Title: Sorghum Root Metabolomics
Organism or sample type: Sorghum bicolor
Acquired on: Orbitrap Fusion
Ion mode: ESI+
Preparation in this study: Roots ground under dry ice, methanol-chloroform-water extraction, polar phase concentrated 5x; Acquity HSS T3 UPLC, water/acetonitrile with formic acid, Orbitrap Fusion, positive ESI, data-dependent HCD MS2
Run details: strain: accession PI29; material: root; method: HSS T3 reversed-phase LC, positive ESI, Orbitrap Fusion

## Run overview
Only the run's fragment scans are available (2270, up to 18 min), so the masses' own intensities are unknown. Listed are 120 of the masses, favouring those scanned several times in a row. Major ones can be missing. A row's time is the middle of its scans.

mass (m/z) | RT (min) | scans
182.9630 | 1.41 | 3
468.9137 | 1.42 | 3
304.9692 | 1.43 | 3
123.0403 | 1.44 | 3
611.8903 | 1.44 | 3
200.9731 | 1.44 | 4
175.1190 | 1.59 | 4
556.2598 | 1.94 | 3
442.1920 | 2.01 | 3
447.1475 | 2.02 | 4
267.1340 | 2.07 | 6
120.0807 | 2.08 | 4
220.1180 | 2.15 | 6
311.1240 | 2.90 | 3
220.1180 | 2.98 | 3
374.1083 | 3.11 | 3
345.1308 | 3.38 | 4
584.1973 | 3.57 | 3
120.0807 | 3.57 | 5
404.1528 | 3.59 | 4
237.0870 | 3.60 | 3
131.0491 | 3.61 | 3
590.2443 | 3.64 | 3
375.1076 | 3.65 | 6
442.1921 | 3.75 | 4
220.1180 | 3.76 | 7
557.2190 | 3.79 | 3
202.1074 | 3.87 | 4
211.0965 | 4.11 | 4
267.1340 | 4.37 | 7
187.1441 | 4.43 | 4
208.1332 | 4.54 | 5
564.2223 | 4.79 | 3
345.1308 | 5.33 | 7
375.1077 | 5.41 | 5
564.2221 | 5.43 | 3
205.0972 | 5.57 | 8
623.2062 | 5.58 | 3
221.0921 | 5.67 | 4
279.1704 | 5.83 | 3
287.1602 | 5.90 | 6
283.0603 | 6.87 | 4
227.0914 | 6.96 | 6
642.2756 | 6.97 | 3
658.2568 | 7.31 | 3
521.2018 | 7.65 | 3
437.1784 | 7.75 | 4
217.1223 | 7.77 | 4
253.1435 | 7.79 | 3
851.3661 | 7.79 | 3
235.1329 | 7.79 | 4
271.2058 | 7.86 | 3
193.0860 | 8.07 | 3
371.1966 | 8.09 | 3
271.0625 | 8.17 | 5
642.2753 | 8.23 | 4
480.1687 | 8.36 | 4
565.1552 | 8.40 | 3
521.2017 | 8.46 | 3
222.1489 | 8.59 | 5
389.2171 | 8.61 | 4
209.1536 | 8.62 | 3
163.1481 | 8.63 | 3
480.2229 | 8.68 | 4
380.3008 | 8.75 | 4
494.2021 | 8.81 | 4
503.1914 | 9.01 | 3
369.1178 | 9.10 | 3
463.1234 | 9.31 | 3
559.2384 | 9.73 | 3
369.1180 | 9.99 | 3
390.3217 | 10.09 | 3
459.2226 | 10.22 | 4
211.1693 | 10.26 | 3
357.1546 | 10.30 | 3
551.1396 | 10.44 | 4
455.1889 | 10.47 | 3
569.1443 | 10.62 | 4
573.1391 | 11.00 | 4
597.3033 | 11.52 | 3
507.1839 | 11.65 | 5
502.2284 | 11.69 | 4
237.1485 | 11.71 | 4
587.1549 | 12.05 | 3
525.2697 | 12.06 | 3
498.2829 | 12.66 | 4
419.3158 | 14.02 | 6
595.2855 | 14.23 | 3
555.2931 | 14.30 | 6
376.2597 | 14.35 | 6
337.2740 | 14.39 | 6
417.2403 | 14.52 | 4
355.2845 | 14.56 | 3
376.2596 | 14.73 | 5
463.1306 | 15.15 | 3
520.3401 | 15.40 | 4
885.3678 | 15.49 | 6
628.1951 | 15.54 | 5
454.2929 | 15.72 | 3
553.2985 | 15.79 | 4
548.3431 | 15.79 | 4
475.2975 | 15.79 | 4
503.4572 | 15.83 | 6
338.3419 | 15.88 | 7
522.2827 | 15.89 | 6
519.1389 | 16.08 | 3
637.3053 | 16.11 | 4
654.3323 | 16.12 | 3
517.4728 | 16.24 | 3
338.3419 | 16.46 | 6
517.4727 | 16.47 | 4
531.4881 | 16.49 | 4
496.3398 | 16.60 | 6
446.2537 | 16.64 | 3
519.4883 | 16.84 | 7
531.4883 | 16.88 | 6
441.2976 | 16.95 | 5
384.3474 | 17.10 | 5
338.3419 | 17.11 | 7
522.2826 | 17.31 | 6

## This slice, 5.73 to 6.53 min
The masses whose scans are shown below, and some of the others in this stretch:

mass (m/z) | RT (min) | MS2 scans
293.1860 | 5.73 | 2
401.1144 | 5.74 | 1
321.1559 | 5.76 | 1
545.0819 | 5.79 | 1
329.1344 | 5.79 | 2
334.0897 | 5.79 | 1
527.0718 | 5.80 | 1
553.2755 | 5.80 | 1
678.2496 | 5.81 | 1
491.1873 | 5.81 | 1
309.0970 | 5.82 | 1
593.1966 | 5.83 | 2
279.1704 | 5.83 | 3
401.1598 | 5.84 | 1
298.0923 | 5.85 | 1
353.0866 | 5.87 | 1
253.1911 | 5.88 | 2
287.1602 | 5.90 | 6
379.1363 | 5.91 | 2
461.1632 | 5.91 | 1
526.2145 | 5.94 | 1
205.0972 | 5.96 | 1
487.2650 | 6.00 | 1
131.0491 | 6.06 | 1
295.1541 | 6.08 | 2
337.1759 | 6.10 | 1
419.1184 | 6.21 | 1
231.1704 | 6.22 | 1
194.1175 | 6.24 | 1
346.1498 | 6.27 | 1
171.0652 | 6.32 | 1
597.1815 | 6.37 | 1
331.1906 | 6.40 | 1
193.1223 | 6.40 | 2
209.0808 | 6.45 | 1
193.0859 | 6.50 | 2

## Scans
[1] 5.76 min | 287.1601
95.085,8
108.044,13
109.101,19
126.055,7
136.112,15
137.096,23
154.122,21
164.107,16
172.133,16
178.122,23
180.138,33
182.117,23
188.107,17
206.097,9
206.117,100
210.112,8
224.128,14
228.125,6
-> Ion C13H23N2O5+, likely [M+H]+ of C13H22N2O5; structure open. Class: Carboxylic acids and derivatives.
Annotated peaks:
  95.085 = C7H11+
  108.044 = C6H6NO+
  109.101 = C8H13+
  126.055 = C6H8NO2+
  136.112 = C9H14N+
  137.096 = C9H13O+
  154.122 = C9H16NO+
  164.107 = C10H14NO+
  172.133 = C9H18NO2+
  178.122 = C11H16NO+
  180.138 = C11H18NO+
  182.117 = C10H16NO2+
  188.107 = C12H14NO+
  206.117 = C12H16NO2+
  210.112 = C11H16NO3+ (loss of C2H7NO2)
  224.128 = C12H18NO3+ (loss of CH5NO2)

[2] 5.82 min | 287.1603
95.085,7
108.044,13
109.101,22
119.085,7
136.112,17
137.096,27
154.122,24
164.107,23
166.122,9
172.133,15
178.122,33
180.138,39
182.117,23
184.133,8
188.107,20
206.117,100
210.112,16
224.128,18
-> Ion C13H23N2O5+, likely [M+H]+ of C13H22N2O5; structure open. Class: Carboxylic acids and derivatives.
Annotated peaks:
  95.085 = C7H11+
  108.044 = C6H6NO+
  109.101 = C8H13+
  119.085 = C9H11+
  136.112 = C9H14N+
  137.096 = C9H13O+
  154.122 = C9H16NO+
  164.107 = C10H14NO+
  166.122 = C10H16NO+
  172.133 = C9H18NO2+
  178.122 = C11H16NO+
  180.138 = C11H18NO+
  182.117 = C10H16NO2+
  184.133 = C10H18NO2+
  188.107 = C12H14NO+
  206.117 = C12H16NO2+
  210.112 = C11H16NO3+ (loss of C2H7NO2)
  224.128 = C12H18NO3+ (loss of CH5NO2)

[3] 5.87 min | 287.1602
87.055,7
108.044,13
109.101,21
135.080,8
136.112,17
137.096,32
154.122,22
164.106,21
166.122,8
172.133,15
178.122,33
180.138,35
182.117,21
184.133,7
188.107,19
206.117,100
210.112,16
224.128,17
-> Ion C13H23N2O5+, likely [M+H]+ of C13H22N2O5; structure open. Class: Carboxylic acids and derivatives.
Annotated peaks:
  87.055 = C3H7N2O+
  108.044 = C6H6NO+
  109.101 = C8H13+
  135.080 = C9H11O+
  136.112 = C9H14N+
  137.096 = C9H13O+
  154.122 = C9H16NO+
  164.106 = C10H14NO+
  166.122 = C10H16NO+
  172.133 = C9H18NO2+
  178.122 = C11H16NO+
  180.138 = C11H18NO+
  182.117 = C10H16NO2+
  184.133 = C10H18NO2+
  188.107 = C12H14NO+
  206.117 = C12H16NO2+
  210.112 = C11H16NO3+ (loss of C2H7NO2)
  224.128 = C12H18NO3+ (loss of CH5NO2)

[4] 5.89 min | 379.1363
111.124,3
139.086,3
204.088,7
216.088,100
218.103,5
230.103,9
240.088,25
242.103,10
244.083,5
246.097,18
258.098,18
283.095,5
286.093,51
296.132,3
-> Ion C15H19N6O6+, likely [M+H]+ of C15H18N6O6; structure open.
Possible structures for C15H18N6O6 [M+H]+ (probability):
  COC(=O)NC(C(=O)O)C(O)Cc1c(C)nc2n(C)c3nc[nH]c3c(=O)n12 (in silico) 0.22
  other 0.78
Annotated peaks:
  204.088 = C9H10N5O+
  216.088 = C10H10N5O+
  230.103 = C11H12N5O+
  240.088 = C12H10N5O+
  242.103 = C12H12N5O+
  258.098 = C12H12N5O2+
  286.093 = C13H12N5O3+ (loss of C2H7NO3)

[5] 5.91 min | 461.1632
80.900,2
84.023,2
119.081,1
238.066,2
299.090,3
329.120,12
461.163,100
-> Ion formula probably C18H30NaO12+. A better scan would help confirm this.
Annotated peaks:
  329.120 = C13H22NaO8+
  461.163 = C18H30NaO12+ precursor

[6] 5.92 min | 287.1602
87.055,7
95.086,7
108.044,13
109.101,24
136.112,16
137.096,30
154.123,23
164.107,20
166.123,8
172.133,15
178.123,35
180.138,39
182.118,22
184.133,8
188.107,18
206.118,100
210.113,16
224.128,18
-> Ion C13H23N2O5+, likely [M+H]+ of C13H22N2O5; structure open. Class: Carboxylic acids and derivatives.
Annotated peaks:
  87.055 = C3H7N2O+
  95.086 = C7H11+
  108.044 = C6H6NO+
  109.101 = C8H13+
  136.112 = C9H14N+
  137.096 = C9H13O+
  154.123 = C9H16NO+
  164.107 = C10H14NO+
  166.123 = C10H16NO+
  172.133 = C9H18NO2+
  178.123 = C11H16NO+
  180.138 = C11H18NO+
  182.118 = C10H16NO2+
  184.133 = C10H18NO2+
  188.107 = C12H14NO+
  206.118 = C12H16NO2+
  210.113 = C11H16NO3+ (loss of C2H7NO2)
  224.128 = C12H18NO3+ (loss of CH5NO2)

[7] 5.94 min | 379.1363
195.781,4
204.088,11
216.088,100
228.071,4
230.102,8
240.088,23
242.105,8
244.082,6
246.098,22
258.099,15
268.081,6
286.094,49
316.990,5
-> Ion C15H19N6O6+, likely [M+H]+ of C15H18N6O6; structure open.
Possible structures for C15H18N6O6 [M+H]+ (probability):
  COC(=O)NC(C(=O)O)C(O)Cc1c(C)nc2n(C)c3nc[nH]c3c(=O)n12 (in silico) 0.22
  other 0.78
Annotated peaks:
  204.088 = C9H10N5O+
  216.088 = C10H10N5O+
  240.088 = C12H10N5O+
  244.082 = C11H10N5O2+
  246.098 = C11H12N5O2+
  268.081 = C12H14NO6+
  286.094 = C13H12N5O3+ (loss of C2H7NO3)

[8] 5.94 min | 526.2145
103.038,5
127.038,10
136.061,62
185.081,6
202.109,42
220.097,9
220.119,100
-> Ion formula probably C22H32N5O10+.
Annotated peaks:
  103.038 = C4H7O3+
  127.038 = C6H7O3+
  136.061 = C5H6N5+
  202.109 = C10H12N5+
  220.097 = C12H14NO3+
  220.119 = C10H14N5O+

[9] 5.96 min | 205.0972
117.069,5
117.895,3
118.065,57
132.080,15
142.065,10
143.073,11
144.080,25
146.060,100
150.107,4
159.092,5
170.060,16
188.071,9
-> [M+H]+, C11H12N2O2, NC(Cc1c[nH]c2ccccc12)C(=O)O, Tryptophan [level 2] Stereochemistry is not determined. Belongs to Indoles and derivatives.
Annotated peaks:
  118.065 = C8H8N+ (*c1c[nH]c2ccccc12)
  132.080 = C9H10N+ (*Cc1c[nH]c2ccccc12)
  142.065 = C10H8N+ (loss of CH5NO2)
  143.073 = C10H9N+•
  144.080 = C10H10N+ (loss of CH3NO2)
  146.060 = C9H8NO+ (loss of C2H5NO)
  159.092 = C10H11N2+ tryptophan immonium
  170.060 = C11H8NO+ (loss of H2O + NH3)
  188.071 = C11H10NO2+ (loss of NH3)

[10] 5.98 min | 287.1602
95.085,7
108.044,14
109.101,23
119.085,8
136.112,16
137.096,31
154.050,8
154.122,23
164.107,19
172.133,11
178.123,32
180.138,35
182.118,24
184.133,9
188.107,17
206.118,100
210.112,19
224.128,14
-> Ion C13H23N2O5+, likely [M+H]+ of C13H22N2O5; structure open. Class: Carboxylic acids and derivatives.
Annotated peaks:
  95.085 = C7H11+
  108.044 = C6H6NO+
  109.101 = C8H13+
  119.085 = C9H11+
  136.112 = C9H14N+
  137.096 = C9H13O+
  154.050 = C7H8NO3+
  154.122 = C9H16NO+
  164.107 = C10H14NO+
  172.133 = C9H18NO2+
  178.123 = C11H16NO+
  180.138 = C11H18NO+
  182.118 = C10H16NO2+
  184.133 = C10H18NO2+
  188.107 = C12H14NO+
  206.118 = C12H16NO2+
  210.112 = C11H16NO3+ (loss of C2H7NO2)
  224.128 = C12H18NO3+ (loss of CH5NO2)

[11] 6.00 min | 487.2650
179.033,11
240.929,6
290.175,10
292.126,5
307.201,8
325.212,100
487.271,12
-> Ion formula probably C23H39N2O9+.

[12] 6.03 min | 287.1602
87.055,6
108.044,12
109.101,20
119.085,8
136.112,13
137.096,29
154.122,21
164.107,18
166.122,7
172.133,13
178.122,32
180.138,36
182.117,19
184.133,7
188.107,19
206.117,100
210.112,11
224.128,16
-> Ion C13H23N2O5+, likely [M+H]+ of C13H22N2O5; structure open. Class: Carboxylic acids and derivatives.
Annotated peaks:
  87.055 = C3H7N2O+
  108.044 = C6H6NO+
  109.101 = C8H13+
  119.085 = C9H11+
  136.112 = C9H14N+
  137.096 = C9H13O+
  154.122 = C9H16NO+
  164.107 = C10H14NO+
  166.122 = C10H16NO+
  172.133 = C9H18NO2+
  178.122 = C11H16NO+
  180.138 = C11H18NO+
  182.117 = C10H16NO2+
  184.133 = C10H18NO2+
  188.107 = C12H14NO+
  206.117 = C12H16NO2+
  210.112 = C11H16NO3+ (loss of C2H7NO2)
  224.128 = C12H18NO3+ (loss of CH5NO2)

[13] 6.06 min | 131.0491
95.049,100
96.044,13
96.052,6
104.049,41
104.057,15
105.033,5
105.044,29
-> Ion formula C9H7O+; adduct and structure open. Another ion of the same compound would help confirm this.

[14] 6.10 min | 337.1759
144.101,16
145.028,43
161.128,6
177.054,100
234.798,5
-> Ion C17H25N2O5+, likely [M+H]+ of C17H24N2O5; structure open.
Annotated peaks:
  144.101 = C7H14NO2+
  145.028 = C9H5O2+
  161.128 = C7H17N2O2+
  177.054 = C10H9O3+

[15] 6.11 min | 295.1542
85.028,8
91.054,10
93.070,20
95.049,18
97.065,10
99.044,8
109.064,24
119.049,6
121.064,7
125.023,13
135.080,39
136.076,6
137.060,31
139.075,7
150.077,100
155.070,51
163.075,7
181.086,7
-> Ion C16H23O5+, likely [M+H]+ of C16H22O5; structure open.
Annotated peaks:
  85.028 = C4H5O2+
  91.054 = C7H7+
  93.070 = C7H9+
  95.049 = C6H7O+
  97.065 = C6H9O+
  99.044 = C5H7O2+
  109.064 = C7H9O+
  119.049 = C8H7O+
  121.064 = C8H9O+
  125.023 = C6H5O3+
  135.080 = C9H11O+
  137.060 = C8H9O2+
  139.075 = C8H11O2+
  155.070 = C8H11O3+
  163.075 = C10H11O2+
  181.086 = C10H13O3+

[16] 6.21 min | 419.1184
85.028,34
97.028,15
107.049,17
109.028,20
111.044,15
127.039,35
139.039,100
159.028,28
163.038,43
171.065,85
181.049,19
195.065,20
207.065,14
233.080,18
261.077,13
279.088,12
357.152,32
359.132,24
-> Ion C17H23O12+, likely [M+H]+ of C17H22O12; structure open. Class: Organooxygen compounds.
Possible structures for C17H22O12 [M+H]+ (probability):
  COc1cc(OC2OC(COC(=O)CC(=O)O)C(O)C(O)C2O)cc(OC)c1O (in silico) 0.15
  other 0.85
Annotated peaks:
  85.028 = C4H5O2+
  97.028 = C5H5O2+
  107.049 = C7H7O+
  109.028 = C6H5O2+
  111.044 = C6H7O2+
  127.039 = C6H7O3+
  139.039 = C7H7O3+
  159.028 = C6H7O5+
  163.038 = C9H7O3+
  171.065 = C8H11O4+
  181.049 = C9H9O4+
  195.065 = C10H11O4+
  207.065 = C11H11O4+
  233.080 = C13H13O4+

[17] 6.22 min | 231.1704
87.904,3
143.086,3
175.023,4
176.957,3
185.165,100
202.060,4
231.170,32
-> Ion C11H23N2O3+, likely [M+H]+ of C11H22N2O3; structure open. Class: Carboxylic acids and derivatives.
Annotated peaks:
  185.165 = C10H21N2O+ (loss of CH2O2)
  231.170 = C11H23N2O3+ precursor

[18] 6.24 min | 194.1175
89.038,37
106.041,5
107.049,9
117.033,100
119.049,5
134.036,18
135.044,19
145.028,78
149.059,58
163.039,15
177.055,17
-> Ion formula C11H16NO2+; adduct and structure open.
Annotated peaks:
  89.038 = C7H5+
  107.049 = C7H7O+ (loss of C4H9NO)
  117.033 = C8H5O+
  119.049 = C8H7O+ (loss of C3H9NO)
  134.036 = C8H6O2+•
  135.044 = C8H7O2+ (loss of C3H9N)
  149.059 = C9H9O2+ (loss of C2H7N)

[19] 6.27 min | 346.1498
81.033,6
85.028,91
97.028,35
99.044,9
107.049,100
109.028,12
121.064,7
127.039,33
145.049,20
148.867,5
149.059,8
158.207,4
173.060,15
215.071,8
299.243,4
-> Tentatively O=C(O)CCc1ccc(OC2OC(CO)C(O)C(O)C2O)cc1 or a related isomer (C15H20O8, [M+NH4]+). Class: Organooxygen compounds.
Annotated peaks:
  81.033 = C5H5O+
  85.028 = C4H5O2+
  97.028 = C5H5O2+
  99.044 = C5H7O2+
  107.049 = C7H7O+
  109.028 = C6H5O2+
  121.064 = C8H9O+
  127.039 = C6H7O3+
  145.049 = C6H9O4+
  149.059 = C9H9O2+
  173.060 = C11H9O2+

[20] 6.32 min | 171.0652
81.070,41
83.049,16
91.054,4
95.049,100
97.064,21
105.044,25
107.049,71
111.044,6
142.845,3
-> Ion C8H11O4+, likely [M+H]+ of C8H10O4; structure open.
Possible structures for C8H10O4 [M+H]+ (probability):
  1,6-dihydroxy-5-methylcyclohexa-2,4-dienecarboxylic acid, CC1=CC=CC(O)(C(=O)O)C1O 0.07
  5,6-dihydroxy-3a,4,5,6-tetrahydro-3H-2-benzofuran-1-one, O=C1OCC2CC(O)C(O)C=C12 0.04
  5-hydroxy-4,10-dioxatricyclo[5.2.1.02,6]decan-3-one, O=C1OC(O)C2C3CCC(O3)C12 0.03
  other 0.86
Annotated peaks:
  81.070 = C6H9+ (loss of C2H2O4)
  83.049 = C5H7O+ (loss of C3H4O3)
  95.049 = C6H7O+ (loss of C2H4O3)
  97.064 = C6H9O+ (loss of C2H2O3)
  107.049 = C7H7O+ (loss of CH2O2 + H2O)
  111.044 = C6H7O2+ (loss of C2H4O2)

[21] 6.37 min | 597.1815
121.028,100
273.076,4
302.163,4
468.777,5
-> Ion formula C27H33O15+; adduct and structure open.
Annotated peaks:
  121.028 = C7H5O2+
  273.076 = C15H13O5+

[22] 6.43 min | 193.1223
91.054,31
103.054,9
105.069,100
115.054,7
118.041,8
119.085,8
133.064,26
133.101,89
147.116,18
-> Ion formula C12H17O2+; adduct and structure open.
Annotated peaks:
  91.054 = C7H7+
  103.054 = C8H7+ (loss of C4H10O2)
  105.069 = C8H9+ (loss of C4H8O2)
  115.054 = C9H7+
  119.085 = C9H11+ (loss of C3H6O2)
  133.064 = C9H9O+ (loss of C3H8O)
  133.101 = C10H13+ (loss of C2H4O2)
  147.116 = C11H15+ (loss of CH2O2)

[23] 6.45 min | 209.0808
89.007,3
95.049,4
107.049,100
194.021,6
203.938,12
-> Ion C11H13O4+, likely [M+H]+ of C11H12O4; structure open.
Annotated peaks:
  107.049 = C7H7O+

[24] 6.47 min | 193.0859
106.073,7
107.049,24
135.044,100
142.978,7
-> Ion C11H13O3+, likely [M+H]+ of C11H12O3; structure open.
Possible structures for C11H12O3 [M+H]+ (probability):
  Piperonyl acetone, CC(=O)CCc1ccc2c(c1)OCO2 0.34
  Helional, CC(C=O)Cc1ccc2c(c1)OCO2 0.07
  other 0.59
Annotated peaks:
  107.049 = C7H7O+ (loss of C4H6O2)
  135.044 = C8H7O2+ (loss of C3H6O)

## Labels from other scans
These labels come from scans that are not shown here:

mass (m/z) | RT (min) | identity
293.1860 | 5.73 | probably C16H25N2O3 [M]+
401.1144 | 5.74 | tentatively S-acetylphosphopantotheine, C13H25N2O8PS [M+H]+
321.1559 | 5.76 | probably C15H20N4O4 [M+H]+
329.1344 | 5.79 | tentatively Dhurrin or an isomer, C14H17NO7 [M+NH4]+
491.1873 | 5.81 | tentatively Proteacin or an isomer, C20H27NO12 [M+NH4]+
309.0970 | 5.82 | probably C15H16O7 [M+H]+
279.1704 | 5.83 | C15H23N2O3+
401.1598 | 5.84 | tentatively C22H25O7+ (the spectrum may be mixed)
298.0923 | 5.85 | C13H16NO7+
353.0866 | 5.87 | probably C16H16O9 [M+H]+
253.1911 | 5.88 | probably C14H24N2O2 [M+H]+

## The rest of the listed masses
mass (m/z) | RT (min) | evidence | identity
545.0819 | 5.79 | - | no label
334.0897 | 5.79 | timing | probably [M+Na]+ of the molecule that gives 329.1344 (tentatively Dhurrin or an isomer)
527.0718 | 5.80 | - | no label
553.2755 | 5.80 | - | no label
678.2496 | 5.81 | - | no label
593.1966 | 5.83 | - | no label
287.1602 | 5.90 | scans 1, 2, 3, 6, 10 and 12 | probably C13H22N2O5 [M+H]+
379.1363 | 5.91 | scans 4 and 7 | probably C15H18N6O6 [M+H]+
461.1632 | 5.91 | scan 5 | tentatively C18H30NaO12+
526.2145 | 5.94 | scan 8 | tentatively C22H32N5O10+
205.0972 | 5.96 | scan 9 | putatively Tryptophan, C11H12N2O2 [M+H]+
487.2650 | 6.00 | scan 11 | tentatively C23H39N2O9+
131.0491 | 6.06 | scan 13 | probably C9H7O+
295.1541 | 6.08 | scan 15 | probably C16H22O5 [M+H]+
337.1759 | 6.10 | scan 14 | probably C17H24N2O5 [M+H]+
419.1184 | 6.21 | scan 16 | probably C17H22O12 [M+H]+
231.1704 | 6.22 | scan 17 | probably C11H22N2O3 [M+H]+
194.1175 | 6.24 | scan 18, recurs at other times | C11H16NO2+ (perhaps background, or a peak's tail)
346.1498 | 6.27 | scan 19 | tentatively O=C(O)CCc1ccc(OC2OC(CO)C(O)C(O)C2O)cc1 or an isomer, C15H20O8 [M+NH4]+
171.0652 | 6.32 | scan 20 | probably C8H10O4 [M+H]+
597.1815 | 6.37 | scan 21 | C27H33O15+
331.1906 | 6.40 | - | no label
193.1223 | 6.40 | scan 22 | C12H17O2+
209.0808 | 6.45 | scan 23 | probably C11H12O4 [M+H]+
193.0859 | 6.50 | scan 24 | probably C11H12O3 [M+H]+

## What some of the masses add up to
- At 5.79 min, 2 masses probably come from one molecule, tentatively Dhurrin or an isomer (C14H17NO7): 329.1344 [M+NH4]+ and 334.0897 [M+Na]+.